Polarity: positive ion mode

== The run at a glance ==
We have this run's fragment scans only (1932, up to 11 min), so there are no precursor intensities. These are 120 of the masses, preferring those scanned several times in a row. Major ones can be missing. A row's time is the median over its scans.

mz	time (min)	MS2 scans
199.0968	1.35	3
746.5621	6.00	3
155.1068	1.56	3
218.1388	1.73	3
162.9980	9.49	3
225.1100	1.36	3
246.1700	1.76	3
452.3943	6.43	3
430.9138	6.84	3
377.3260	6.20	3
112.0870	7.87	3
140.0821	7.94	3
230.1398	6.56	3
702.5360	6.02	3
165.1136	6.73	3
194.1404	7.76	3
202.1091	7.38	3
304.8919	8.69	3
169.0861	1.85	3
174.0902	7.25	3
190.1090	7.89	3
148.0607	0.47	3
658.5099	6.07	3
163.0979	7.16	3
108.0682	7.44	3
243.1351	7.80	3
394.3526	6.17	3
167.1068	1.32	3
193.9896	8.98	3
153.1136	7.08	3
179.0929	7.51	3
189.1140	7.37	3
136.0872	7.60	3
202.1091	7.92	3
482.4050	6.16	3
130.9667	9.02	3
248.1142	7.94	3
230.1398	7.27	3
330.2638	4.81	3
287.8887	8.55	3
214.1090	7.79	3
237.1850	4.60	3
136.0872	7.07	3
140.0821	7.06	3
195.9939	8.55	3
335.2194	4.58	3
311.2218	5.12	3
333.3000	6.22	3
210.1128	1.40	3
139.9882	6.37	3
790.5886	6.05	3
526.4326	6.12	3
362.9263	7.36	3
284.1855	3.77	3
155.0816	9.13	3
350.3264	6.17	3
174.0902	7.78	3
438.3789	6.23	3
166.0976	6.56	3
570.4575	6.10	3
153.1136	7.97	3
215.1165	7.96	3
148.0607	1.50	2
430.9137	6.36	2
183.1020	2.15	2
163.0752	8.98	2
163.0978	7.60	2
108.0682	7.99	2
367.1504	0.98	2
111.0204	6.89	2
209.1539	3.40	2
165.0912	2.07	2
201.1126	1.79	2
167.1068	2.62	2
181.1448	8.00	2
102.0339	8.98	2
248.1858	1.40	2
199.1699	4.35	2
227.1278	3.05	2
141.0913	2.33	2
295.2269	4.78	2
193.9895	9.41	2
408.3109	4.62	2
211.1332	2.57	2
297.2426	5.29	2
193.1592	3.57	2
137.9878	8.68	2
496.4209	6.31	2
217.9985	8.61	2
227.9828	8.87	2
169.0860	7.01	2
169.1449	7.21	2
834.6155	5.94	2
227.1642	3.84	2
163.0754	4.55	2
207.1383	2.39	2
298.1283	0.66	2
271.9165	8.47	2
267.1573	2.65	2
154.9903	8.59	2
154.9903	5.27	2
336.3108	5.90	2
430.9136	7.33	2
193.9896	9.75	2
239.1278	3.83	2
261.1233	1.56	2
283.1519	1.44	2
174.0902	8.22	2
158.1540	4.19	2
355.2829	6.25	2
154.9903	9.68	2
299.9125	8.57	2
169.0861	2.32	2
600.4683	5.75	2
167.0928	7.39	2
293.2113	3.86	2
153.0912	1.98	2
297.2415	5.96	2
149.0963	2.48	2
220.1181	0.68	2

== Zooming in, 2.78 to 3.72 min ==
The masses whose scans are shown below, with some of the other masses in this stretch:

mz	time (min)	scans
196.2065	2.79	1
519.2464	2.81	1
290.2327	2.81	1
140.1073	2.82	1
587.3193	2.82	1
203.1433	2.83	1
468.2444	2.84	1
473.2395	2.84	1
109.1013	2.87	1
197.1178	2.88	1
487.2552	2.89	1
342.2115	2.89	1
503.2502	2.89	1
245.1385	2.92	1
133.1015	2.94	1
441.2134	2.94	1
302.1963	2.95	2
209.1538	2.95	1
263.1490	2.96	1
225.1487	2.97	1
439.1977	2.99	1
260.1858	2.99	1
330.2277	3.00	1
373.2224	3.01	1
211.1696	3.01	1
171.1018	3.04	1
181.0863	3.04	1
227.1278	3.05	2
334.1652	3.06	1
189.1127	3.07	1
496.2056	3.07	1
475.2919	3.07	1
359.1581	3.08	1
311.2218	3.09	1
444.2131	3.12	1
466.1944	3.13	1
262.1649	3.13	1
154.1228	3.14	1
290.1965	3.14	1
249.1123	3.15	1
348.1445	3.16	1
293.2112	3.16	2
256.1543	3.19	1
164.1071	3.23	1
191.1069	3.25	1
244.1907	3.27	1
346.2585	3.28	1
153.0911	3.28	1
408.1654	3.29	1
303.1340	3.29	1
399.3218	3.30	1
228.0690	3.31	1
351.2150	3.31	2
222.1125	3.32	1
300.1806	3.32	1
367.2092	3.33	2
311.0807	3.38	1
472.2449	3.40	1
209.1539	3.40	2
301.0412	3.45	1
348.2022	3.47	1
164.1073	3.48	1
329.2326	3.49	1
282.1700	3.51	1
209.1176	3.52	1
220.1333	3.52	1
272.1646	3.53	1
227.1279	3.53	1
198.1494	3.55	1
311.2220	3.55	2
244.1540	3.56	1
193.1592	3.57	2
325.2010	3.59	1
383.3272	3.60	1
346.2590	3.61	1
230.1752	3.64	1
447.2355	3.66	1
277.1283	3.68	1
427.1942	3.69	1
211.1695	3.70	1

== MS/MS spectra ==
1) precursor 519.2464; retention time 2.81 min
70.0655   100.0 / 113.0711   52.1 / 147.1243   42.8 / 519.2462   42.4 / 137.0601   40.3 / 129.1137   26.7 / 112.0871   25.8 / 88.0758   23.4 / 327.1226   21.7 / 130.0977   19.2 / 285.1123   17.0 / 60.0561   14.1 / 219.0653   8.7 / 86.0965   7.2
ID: By mass alone: 147.1243 C5H15N4O+, 137.0601 C8H9O2+, 130.0977 C5H12N3O+, 129.1137 C5H13N4+, 113.0711 C5H9N2O+, 112.0871 C5H10N3+, 88.0758 C4H10NO+, 86.0965 C5H12N+, 70.0655 C4H8N+. Often a marker: 70.0655 (proline immonium); isomers are possible. Formula: undetermined. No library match.

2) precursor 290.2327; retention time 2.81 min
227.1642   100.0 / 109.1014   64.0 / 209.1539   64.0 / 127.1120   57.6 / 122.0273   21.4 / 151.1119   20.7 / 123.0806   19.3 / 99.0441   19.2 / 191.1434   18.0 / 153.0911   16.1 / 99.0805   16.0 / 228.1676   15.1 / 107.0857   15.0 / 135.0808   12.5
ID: Ion C15H32NO4+, likely [M+NH4]+ of C15H28O4; structure open.
Fragment ions:
  227.1642: C13H23O3+
  209.1539: C13H21O2+
  191.1434: C13H19O+
  153.0911: C9H13O2+
  151.1119: C10H15O+
  135.0808: C9H11O+
  127.1120: C8H15O+
  123.0806: C8H11O+
  109.1014: C8H13+
  107.0857: C8H11+
  99.0805: C6H11O+
  99.0441: C5H7O2+

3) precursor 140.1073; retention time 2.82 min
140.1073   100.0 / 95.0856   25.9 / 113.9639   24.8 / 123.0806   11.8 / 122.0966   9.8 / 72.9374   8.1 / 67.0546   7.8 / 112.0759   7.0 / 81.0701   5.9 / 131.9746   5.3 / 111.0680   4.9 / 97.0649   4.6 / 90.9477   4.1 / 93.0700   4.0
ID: Composition C8H14NO+; not identified further.
Fragment ions:
  140.1073: C8H14NO+ (precursor)
  123.0806: C8H11O+
  122.0966: C8H12N+
  112.0759: C6H10NO+
  97.0649: C6H9O+
  95.0856: C7H11+
  93.0700: C7H9+
  81.0701: C6H9+
  67.0546: C5H7+

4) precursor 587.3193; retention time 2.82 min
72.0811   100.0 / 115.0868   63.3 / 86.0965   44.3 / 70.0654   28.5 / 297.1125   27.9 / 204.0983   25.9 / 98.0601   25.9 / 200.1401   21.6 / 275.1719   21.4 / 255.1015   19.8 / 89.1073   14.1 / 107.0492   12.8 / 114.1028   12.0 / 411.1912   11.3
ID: By mass alone: 115.0868 C5H11N2O+, 114.1028 C5H12N3+, 107.0492 C7H7O+, 98.0601 C5H8NO+, 89.1073 C4H13N2+, 86.0965 C5H12N+, 72.0811 C4H10N+, 70.0654 C4H8N+. Often a marker: 86.0965 (leucine or isoleucine immonium), 70.0654 (proline immonium); isomers are possible. Tentative formulas, best first: C29H43N6O7+, score 0.15. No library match.

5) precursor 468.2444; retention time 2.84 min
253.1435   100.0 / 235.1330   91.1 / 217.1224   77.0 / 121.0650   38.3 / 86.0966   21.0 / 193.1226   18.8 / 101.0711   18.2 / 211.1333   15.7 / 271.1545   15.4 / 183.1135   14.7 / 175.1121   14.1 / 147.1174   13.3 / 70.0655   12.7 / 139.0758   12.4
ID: Composition C20H38NO11+; not identified further.
Fragment ions:
  271.1545: C14H23O5+
  253.1435: C14H21O4+
  235.1330: C14H19O3+
  217.1224: C14H17O2+
  211.1333: C12H19O3+
  193.1226: C12H17O2+
  175.1121: C12H15O+
  147.1174: C11H15+
  139.0758: C8H11O2+
  121.0650: C8H9O+

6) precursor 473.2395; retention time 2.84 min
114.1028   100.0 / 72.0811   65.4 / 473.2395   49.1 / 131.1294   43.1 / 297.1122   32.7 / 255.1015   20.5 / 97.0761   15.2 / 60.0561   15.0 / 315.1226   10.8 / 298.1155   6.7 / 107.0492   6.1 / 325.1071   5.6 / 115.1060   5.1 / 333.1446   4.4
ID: Ion C24H33N4O6+, likely [M+H]+ of C24H32N4O6; structure open.
Fragment ions:
  473.2395: C24H33N4O6+ (precursor)
  333.1446: C17H21N2O5+
  325.1071: C19H17O5+
  315.1226: C18H19O5+
  297.1122: C18H17O4+
  255.1015: C16H15O3+
  131.1294: C5H15N4+
  114.1028: C5H12N3+
  107.0492: C7H7O+
  97.0761: C5H9N2+
  72.0811: C4H10N+

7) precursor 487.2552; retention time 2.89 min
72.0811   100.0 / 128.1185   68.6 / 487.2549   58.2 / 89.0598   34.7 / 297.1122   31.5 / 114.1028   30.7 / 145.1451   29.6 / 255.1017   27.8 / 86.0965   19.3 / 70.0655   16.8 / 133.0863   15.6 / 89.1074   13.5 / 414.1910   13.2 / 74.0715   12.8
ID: By mass alone: 145.1451 C6H17N4+, 133.0863 C6H13O3+, 128.1185 C6H14N3+, 114.1028 C5H12N3+, 89.1074 C4H13N2+, 89.0598 C4H9O2+, 86.0965 C5H12N+, 74.0715 C2H8N3+, 72.0811 C4H10N+, 70.0655 C4H8N+. Often a marker: 133.0863 (polyethylene glycol unit), 89.0598 (polyethylene glycol unit), 86.0965 (leucine or isoleucine immonium); isomers are possible. Tentative formulas, best first: C25H35N4O6+, score 0.35. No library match.

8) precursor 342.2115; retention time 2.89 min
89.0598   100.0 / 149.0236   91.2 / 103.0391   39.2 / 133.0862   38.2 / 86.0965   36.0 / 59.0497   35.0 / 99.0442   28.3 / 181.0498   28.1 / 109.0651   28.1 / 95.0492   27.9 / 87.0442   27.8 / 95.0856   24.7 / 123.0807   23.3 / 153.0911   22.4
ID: By mass alone: 133.0862 C6H13O3+, 123.0807 C8H11O+, 109.0651 C7H9O+, 103.0391 C4H7O3+, 99.0442 C5H7O2+, 95.0856 C7H11+, 95.0492 C6H7O+, 89.0598 C4H9O2+, 87.0442 C4H7O2+, 86.0965 C5H12N+, 59.0497 C3H7O+. Often a marker: 133.0862 (polyethylene glycol unit), 89.0598 (polyethylene glycol unit), 86.0965 (leucine or isoleucine immonium); isomers are possible. Formula: undetermined. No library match.

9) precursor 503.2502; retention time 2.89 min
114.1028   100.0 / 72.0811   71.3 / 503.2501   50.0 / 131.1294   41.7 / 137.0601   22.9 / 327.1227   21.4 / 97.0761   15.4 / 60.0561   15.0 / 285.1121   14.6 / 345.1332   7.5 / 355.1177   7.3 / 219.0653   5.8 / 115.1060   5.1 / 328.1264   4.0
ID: Ion C25H35N4O7+, likely [M+H]+ of C25H34N4O7; structure open.
Fragment ions:
  503.2501: C25H35N4O7+ (precursor)
  355.1177: C20H19O6+
  345.1332: C19H21O6+
  327.1227: C19H19O5+
  285.1121: C17H17O4+
  219.0653: C12H11O4+
  137.0601: C8H9O2+
  131.1294: C5H15N4+
  114.1028: C5H12N3+
  97.0761: C5H9N2+
  72.0811: C4H10N+

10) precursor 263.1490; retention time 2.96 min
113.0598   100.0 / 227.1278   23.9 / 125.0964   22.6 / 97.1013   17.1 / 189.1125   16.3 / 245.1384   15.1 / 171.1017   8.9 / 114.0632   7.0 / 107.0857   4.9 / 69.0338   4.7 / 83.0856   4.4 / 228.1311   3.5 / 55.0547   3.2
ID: Ion C12H23O6+, likely [M+H]+ of C12H22O6; structure open.
Fragment ions:
  245.1384: C12H21O5+
  227.1278: C12H19O4+
  189.1125: C9H17O4+
  171.1017: C9H15O3+
  125.0964: C8H13O+
  113.0598: C6H9O2+
  107.0857: C8H11+
  97.1013: C7H13+
  83.0856: C6H11+
  69.0338: C4H5O+

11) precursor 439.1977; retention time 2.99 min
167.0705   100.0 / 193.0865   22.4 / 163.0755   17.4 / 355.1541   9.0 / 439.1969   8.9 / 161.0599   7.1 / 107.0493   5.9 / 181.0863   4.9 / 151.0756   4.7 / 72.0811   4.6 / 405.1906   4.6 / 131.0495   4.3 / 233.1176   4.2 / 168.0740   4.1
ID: Ion C23H27N4O5+, likely [M+H]+ of C23H26N4O5; structure open.
Fragment ions:
  439.1969: C23H27N4O5+ (precursor)
  355.1541: C21H23O5+
  233.1176: C14H17O3+
  193.0865: C11H13O3+
  181.0863: C10H13O3+
  167.0705: C9H11O3+
  163.0755: C10H11O2+
  161.0599: C10H9O2+
  151.0756: C9H11O2+
  131.0495: C9H7O+
  107.0493: C7H7O+
  72.0811: C4H10N+

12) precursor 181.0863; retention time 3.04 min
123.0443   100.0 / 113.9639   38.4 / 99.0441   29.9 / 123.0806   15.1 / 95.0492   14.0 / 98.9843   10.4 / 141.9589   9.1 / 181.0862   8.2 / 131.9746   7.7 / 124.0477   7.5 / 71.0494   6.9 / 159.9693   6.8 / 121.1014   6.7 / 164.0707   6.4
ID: Composition C10H13O3+; not identified further.
Fragment ions:
  181.0862: C10H13O3+ (precursor)
  123.0806: C8H11O+
  123.0443: C7H7O2+
  99.0441: C5H7O2+
  95.0492: C6H7O+
  71.0494: C4H7O+

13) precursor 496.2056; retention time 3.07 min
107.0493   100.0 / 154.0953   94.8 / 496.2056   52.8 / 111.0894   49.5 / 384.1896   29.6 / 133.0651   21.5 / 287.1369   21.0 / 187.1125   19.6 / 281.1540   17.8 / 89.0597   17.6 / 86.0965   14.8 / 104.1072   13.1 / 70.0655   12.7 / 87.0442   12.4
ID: Ion formula probably C24H31N3NaO7+. A better scan would help confirm this.
Fragment ions:
  496.2056: C24H31N3NaO7+ (precursor)
  384.1896: C19H27N3NaO4+
  287.1369: C14H20N2NaO3+
  281.1540: C19H21O2+
  187.1125: C13H15O+
  154.0953: C5H13N3NaO+
  133.0651: C9H9O+
  111.0894: C4H12N2Na+
  107.0493: C7H7O+
  104.1072: C5H14NO+
  87.0442: C4H7O2+
  86.0965: C5H12N+
  70.0655: C4H8N+

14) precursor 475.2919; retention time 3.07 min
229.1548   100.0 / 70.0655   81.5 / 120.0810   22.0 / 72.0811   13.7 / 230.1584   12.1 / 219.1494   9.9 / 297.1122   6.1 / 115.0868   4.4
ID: Ion C25H39N4O5+, likely [M+H]+ of C25H38N4O5; structure open.
Fragment ions:
  229.1548: C11H21N2O3+
  219.1494: C13H19N2O+
  120.0810: C8H10N+
  115.0868: C5H11N2O+
  72.0811: C4H10N+
  70.0655: C4H8N+
Possible structures for C25H38N4O5 [M+H]+ (probability):
  CCC(C)C(NC(=O)C1CCCN1C(=O)C(Cc1ccccc1)NC(=O)C(N)C(C)C)C(=O)O (in silico) (8%)
  CC(C)CC(NC(=O)C1CCCN1C(=O)C(Cc1ccccc1)NC(=O)C(N)C(C)C)C(=O)O (in silico) (7%)
  none of these (85%)

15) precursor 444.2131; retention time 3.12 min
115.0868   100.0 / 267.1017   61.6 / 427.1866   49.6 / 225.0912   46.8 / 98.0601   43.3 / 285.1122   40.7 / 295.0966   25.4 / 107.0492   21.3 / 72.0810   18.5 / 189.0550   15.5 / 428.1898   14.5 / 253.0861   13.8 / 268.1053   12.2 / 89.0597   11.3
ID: Ion formula probably C23H30N3O6+.
Fragment ions:
  427.1866: C23H27N2O6+
  295.0966: C18H15O4+
  285.1122: C17H17O4+
  267.1017: C17H15O3+
  253.0861: C16H13O3+
  225.0912: C15H13O2+
  189.0550: C11H9O3+
  115.0868: C5H11N2O+
  107.0492: C7H7O+
  98.0601: C5H8NO+
  72.0810: C4H10N+

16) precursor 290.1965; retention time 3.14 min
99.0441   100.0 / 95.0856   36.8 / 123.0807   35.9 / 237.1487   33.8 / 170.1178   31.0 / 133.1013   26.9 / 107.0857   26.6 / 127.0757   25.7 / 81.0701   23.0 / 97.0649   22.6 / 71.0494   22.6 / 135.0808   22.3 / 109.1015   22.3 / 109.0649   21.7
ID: Composition C14H28NO5+; not identified further.
Fragment ions:
  237.1487: C14H21O3+
  170.1178: C9H16NO2+
  135.0808: C9H11O+
  133.1013: C10H13+
  127.0757: C7H11O2+
  123.0807: C8H11O+
  109.1015: C8H13+
  109.0649: C7H9O+
  107.0857: C8H11+
  99.0441: C5H7O2+
  97.0649: C6H9O+
  95.0856: C7H11+
  81.0701: C6H9+
  71.0494: C4H7O+

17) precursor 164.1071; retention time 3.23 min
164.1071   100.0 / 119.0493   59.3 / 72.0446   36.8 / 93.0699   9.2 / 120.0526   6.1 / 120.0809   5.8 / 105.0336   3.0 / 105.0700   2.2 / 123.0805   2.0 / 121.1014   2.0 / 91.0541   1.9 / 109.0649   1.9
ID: Ion C10H14NO+, likely [M+H]+ of C10H13NO; structure open.
Fragment ions:
  164.1071: C10H14NO+ (precursor)
  120.0809: C8H10N+
  119.0493: C8H7O+
  105.0336: C7H5O+
  93.0699: C7H9+
  72.0446: C3H6NO+

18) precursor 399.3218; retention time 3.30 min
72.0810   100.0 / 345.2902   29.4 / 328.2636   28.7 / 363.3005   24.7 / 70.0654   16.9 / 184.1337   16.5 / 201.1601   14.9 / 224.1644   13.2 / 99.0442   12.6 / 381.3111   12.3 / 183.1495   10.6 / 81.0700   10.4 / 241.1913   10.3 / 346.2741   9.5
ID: Ion C22H43N2O4+, likely [M+H]+ of C22H42N2O4; structure open.
Fragment ions:
  381.3111: C22H41N2O3+
  363.3005: C22H39N2O2+
  346.2741: C22H36NO2+
  345.2902: C22H37N2O+
  328.2636: C22H34NO+
  241.1913: C13H25N2O2+
  224.1644: C13H22NO2+
  201.1601: C10H21N2O2+
  184.1337: C10H18NO2+
  183.1495: C10H19N2O+
  99.0442: C5H7O2+
  81.0700: C6H9+
  72.0810: C4H10N+
  70.0654: C4H8N+

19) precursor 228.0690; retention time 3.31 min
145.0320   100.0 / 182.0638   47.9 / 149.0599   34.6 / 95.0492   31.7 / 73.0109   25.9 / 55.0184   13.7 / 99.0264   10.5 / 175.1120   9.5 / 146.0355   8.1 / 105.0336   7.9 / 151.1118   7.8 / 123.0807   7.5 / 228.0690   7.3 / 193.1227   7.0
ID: Ion formula probably C10H14NO3S+.
Fragment ions:
  228.0690: C10H14NO3S+ (precursor)
  182.0638: C9H12NOS+
  149.0599: C9H9O2+
  145.0320: C6H9O2S+
  123.0807: C8H11O+
  105.0336: C7H5O+
  99.0264: C5H7S+
  95.0492: C6H7O+
  73.0109: C3H5S+
  55.0184: C3H3O+
Possible structures for C10H13NO3S [M+H]+ (probability):
  C=CCSCC(NC(=O)C#CC)C(=O)O (in silico) (11%)
  none of these (89%)

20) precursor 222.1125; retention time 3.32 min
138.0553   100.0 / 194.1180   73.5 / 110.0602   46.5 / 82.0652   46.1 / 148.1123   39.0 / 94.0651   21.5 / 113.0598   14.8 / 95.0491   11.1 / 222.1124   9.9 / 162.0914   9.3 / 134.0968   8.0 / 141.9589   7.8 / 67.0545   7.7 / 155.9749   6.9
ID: Ion C12H16NO3+, likely [M+H]+ of C12H15NO3; structure open.
Fragment ions:
  222.1124: C12H16NO3+ (precursor)
  194.1180: C11H16NO2+
  162.0914: C10H12NO+
  148.1123: C10H14N+
  138.0553: C7H8NO2+
  134.0968: C9H12N+
  113.0598: C6H9O2+
  110.0602: C6H8NO+
  95.0491: C6H7O+
  94.0651: C6H8N+
  82.0652: C5H8N+
  67.0545: C5H7+
Possible structures for C12H15NO3 [M+H]+ (probability):
  CCC(C)C1C(=O)OCc2ccc(C=O)n21 (42%)
  Cc1ccc(C=O)n1C1C(=O)OC(C)C1C (in silico) (3%)
  none of these (55%)

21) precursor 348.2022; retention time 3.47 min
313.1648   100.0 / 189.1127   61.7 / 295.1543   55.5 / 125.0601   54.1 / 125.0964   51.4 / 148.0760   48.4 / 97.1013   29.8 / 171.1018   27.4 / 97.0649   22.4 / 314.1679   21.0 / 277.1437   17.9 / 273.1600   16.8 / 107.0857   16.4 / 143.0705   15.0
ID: Composition C16H30NO7+; not identified further.
Fragment ions:
  313.1648: C16H25O6+
  295.1543: C16H23O5+
  277.1437: C16H21O4+
  189.1127: C9H17O4+
  171.1018: C9H15O3+
  143.0705: C7H11O3+
  125.0964: C8H13O+
  125.0601: C7H9O2+
  107.0857: C8H11+
  97.1013: C7H13+
  97.0649: C6H9O+

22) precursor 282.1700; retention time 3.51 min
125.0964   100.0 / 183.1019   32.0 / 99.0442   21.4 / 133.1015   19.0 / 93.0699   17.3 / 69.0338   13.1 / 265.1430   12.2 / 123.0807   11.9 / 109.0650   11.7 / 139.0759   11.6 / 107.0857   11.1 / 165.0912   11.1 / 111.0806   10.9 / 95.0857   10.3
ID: Ion C15H24NO4+, likely [M+NH4]+ of C15H20O4; structure open.
Fragment ions:
  265.1430: C15H21O4+
  183.1019: C10H15O3+
  165.0912: C10H13O2+
  139.0759: C8H11O2+
  133.1015: C10H13+
  125.0964: C8H13O+
  123.0807: C8H11O+
  111.0806: C7H11O+
  109.0650: C7H9O+
  107.0857: C8H11+
  99.0442: C5H7O2+
  95.0857: C7H11+
  93.0699: C7H9+
  69.0338: C4H5O+

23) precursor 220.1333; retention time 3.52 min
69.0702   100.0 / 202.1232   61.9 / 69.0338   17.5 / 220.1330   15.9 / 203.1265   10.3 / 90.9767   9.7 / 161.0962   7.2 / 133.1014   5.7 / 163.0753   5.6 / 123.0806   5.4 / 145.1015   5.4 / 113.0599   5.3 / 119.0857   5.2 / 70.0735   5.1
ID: Composition C13H18NO2+; not identified further.
Fragment ions:
  220.1330: C13H18NO2+ (precursor)
  202.1232: C13H16NO+
  163.0753: C10H11O2+
  161.0962: C11H13O+
  145.1015: C11H13+
  133.1014: C10H13+
  123.0806: C8H11O+
  119.0857: C9H11+
  113.0599: C6H9O2+
  69.0702: C5H9+
  69.0338: C4H5O+

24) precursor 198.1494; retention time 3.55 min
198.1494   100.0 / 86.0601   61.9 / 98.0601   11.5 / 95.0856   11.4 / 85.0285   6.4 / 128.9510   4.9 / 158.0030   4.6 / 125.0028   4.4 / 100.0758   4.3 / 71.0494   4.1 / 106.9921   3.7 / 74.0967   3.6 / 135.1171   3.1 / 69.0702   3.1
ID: Composition C11H20NO2+; not identified further.
Fragment ions:
  198.1494: C11H20NO2+ (precursor)
  135.1171: C10H15+
  100.0758: C5H10NO+
  98.0601: C5H8NO+
  95.0856: C7H11+
  86.0601: C4H8NO+
  85.0285: C4H5O2+
  74.0967: C4H12N+
  71.0494: C4H7O+
  69.0702: C5H9+

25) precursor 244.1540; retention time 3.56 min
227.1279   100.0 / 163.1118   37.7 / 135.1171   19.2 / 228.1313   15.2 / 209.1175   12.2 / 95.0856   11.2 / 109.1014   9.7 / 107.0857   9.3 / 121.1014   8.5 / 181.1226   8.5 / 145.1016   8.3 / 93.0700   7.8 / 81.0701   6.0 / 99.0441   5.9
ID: Composition C12H22NO4+; not identified further.
Fragment ions:
  227.1279: C12H19O4+
  209.1175: C12H17O3+
  181.1226: C11H17O2+
  163.1118: C11H15O+
  145.1016: C11H13+
  135.1171: C10H15+
  121.1014: C9H13+
  109.1014: C8H13+
  107.0857: C8H11+
  99.0441: C5H7O2+
  95.0856: C7H11+
  93.0700: C7H9+
  81.0701: C6H9+

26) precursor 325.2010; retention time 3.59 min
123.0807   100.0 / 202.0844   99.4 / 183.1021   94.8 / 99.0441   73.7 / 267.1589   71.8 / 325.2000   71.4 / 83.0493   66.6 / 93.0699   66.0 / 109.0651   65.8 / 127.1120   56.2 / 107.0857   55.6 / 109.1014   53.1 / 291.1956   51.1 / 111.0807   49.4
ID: Composition C18H29O5+; not identified further.
Fragment ions:
  325.2000: C18H29O5+ (precursor)
  267.1589: C15H23O4+
  183.1021: C10H15O3+
  127.1120: C8H15O+
  123.0807: C8H11O+
  111.0807: C7H11O+
  109.1014: C8H13+
  109.0651: C7H9O+
  107.0857: C8H11+
  99.0441: C5H7O2+
  93.0699: C7H9+
  83.0493: C5H7O+

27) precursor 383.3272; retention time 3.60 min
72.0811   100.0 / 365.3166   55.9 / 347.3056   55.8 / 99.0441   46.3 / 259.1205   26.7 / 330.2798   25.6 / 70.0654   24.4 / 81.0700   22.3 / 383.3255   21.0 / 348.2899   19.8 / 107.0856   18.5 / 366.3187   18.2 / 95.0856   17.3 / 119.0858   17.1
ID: Ion formula probably C22H43N2O3+.
Fragment ions:
  383.3255: C22H43N2O3+ (precursor)
  365.3166: C22H41N2O2+
  348.2899: C22H38NO2+
  347.3056: C22H39N2O+
  330.2798: C22H36NO+
  119.0858: C9H11+
  107.0856: C8H11+
  99.0441: C5H7O2+
  95.0856: C7H11+
  81.0700: C6H9+
  72.0811: C4H10N+
  70.0654: C4H8N+

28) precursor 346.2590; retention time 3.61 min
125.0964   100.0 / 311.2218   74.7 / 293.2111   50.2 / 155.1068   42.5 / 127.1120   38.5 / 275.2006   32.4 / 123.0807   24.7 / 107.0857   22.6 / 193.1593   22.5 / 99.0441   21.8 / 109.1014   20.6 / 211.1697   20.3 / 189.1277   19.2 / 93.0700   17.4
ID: Ion C18H36NO5+, likely [M+NH4]+ of C18H32O5; structure open.
Fragment ions:
  311.2218: C18H31O4+
  293.2111: C18H29O3+
  275.2006: C18H27O2+
  211.1697: C13H23O2+
  189.1277: C13H17O+
  155.1068: C9H15O2+
  127.1120: C8H15O+
  125.0964: C8H13O+
  123.0807: C8H11O+
  109.1014: C8H13+
  107.0857: C8H11+
  99.0441: C5H7O2+
  93.0700: C7H9+

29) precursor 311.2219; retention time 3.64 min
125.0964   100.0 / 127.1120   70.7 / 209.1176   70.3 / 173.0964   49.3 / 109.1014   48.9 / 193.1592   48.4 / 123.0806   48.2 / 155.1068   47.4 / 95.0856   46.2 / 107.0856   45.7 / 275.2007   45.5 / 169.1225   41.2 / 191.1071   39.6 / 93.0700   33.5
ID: Elutes with scan 28, and the two masses fit one molecule, C18H32O5, as [M+NH4]+ there and [M+H-H2O]+ here. That would make the ion C18H31O4+.
Fragment ions:
  275.2007: C18H27O2+
  209.1176: C12H17O3+
  193.1592: C13H21O+
  169.1225: C10H17O2+
  155.1068: C9H15O2+
  127.1120: C8H15O+
  125.0964: C8H13O+
  123.0806: C8H11O+
  109.1014: C8H13+
  107.0856: C8H11+
  95.0856: C7H11+
  93.0700: C7H9+

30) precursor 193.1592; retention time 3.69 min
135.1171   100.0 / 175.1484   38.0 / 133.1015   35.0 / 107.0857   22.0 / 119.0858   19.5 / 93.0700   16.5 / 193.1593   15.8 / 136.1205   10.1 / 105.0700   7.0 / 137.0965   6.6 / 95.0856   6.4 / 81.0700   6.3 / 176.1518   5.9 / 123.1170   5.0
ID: Composition C13H21O+; not identified further.
Fragment ions:
  193.1593: C13H21O+ (precursor)
  175.1484: C13H19+
  137.0965: C9H13O+
  135.1171: C10H15+
  133.1015: C10H13+
  123.1170: C9H15+
  119.0858: C9H11+
  107.0857: C8H11+
  105.0700: C8H9+
  95.0856: C7H11+
  93.0700: C7H9+
  81.0700: C6H9+

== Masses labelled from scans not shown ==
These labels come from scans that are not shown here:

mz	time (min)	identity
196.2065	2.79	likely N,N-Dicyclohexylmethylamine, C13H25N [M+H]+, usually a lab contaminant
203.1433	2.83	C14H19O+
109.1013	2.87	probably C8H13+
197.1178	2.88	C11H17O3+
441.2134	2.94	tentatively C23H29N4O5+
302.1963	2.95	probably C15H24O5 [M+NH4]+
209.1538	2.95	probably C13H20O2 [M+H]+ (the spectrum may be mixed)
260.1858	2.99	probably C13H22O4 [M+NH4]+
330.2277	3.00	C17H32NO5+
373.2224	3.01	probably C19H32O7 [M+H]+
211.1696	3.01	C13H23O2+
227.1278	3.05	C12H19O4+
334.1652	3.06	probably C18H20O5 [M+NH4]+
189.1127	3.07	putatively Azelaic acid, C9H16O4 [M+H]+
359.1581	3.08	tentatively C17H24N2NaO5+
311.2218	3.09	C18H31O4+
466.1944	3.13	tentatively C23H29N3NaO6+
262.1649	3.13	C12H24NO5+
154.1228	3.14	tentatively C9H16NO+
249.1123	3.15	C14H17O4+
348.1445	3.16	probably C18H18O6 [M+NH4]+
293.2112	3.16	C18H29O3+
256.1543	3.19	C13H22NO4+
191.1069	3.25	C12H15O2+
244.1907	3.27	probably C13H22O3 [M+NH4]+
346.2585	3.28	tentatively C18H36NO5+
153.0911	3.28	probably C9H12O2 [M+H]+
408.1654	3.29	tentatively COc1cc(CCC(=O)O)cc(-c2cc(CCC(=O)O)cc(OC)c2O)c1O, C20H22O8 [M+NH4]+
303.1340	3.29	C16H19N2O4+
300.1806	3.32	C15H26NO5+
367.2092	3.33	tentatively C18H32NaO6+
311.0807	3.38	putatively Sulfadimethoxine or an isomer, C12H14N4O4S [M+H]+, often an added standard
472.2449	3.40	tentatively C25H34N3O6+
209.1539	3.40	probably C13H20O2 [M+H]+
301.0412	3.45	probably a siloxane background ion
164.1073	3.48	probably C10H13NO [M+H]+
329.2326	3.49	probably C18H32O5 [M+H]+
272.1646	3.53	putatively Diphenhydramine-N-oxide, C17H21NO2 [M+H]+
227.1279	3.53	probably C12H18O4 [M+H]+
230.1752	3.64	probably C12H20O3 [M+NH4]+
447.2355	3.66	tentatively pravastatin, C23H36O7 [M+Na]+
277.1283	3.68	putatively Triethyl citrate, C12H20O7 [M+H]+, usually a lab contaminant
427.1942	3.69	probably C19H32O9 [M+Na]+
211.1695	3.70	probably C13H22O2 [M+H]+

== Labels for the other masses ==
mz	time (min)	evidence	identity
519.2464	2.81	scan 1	not assigned
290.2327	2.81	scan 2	probably C15H28O4 [M+NH4]+
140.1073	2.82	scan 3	C8H14NO+
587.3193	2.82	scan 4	not assigned
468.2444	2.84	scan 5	C20H38NO11+
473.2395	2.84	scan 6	probably C24H32N4O6 [M+H]+
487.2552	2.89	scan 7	not assigned
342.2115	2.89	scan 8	not assigned
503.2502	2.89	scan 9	probably C25H34N4O7 [M+H]+
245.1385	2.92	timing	probably [M+H-H2O]+ of the molecule that gives 263.1490 (C12H22O6)
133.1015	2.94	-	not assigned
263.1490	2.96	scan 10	probably C12H22O6 [M+H]+
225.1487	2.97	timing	probably [M+H-H2O]+ of the molecule that gives 260.1858 (C13H22O4)
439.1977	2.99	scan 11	probably C23H26N4O5 [M+H]+
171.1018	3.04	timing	probably [M+H-H2O]+ of the molecule that gives 189.1127 (putatively Azelaic acid)
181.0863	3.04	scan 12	C10H13O3+
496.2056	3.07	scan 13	tentatively C24H31N3NaO7+
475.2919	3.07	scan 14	probably C25H38N4O5 [M+H]+
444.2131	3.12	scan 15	tentatively C23H30N3O6+
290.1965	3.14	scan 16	C14H28NO5+
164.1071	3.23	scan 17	probably C10H13NO [M+H]+
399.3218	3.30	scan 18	probably C22H42N2O4 [M+H]+
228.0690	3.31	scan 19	tentatively C10H14NO3S+
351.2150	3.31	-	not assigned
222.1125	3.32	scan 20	probably C12H15NO3 [M+H]+
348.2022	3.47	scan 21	C16H30NO7+
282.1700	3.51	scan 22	probably C15H20O4 [M+NH4]+
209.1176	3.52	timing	probably [M+H-H2O]+ of the molecule that gives 227.1279 (C12H18O4)
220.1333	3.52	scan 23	C13H18NO2+
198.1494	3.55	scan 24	C11H20NO2+
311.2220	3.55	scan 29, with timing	probably [M+H-H2O]+ of the molecule that gives 346.2590 (C18H32O5)
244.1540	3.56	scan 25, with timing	probably [M+NH4]+ of the molecule that gives 227.1279 (C12H18O4)
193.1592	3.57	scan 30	C13H21O+
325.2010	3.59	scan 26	C18H29O5+
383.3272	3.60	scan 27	tentatively C22H43N2O3+
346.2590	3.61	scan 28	probably C18H32O5 [M+NH4]+

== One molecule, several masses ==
- At 2.96 min, 2 masses probably come from one molecule, C12H22O6: 263.1490 [M+H]+ and 245.1385 [M+H-H2O]+.
- At 2.99 min, 2 masses probably come from one molecule, C13H22O4: 260.1858 [M+NH4]+ and 225.1487 [M+H-H2O]+.
- At 3.07 min, 2 masses probably come from one molecule, putatively Azelaic acid (C9H16O4): 189.1127 [M+H]+ and 171.1018 [M+H-H2O]+.
- At 3.53 min, 3 masses probably come from one molecule, C12H18O4: 227.1279 [M+H]+, 244.1540 [M+NH4]+ and 209.1176 [M+H-H2O]+.
- At 3.61 min, 2 masses probably come from one molecule, C18H32O5: 346.2590 [M+NH4]+ and 311.2220 [M+H-H2O]+.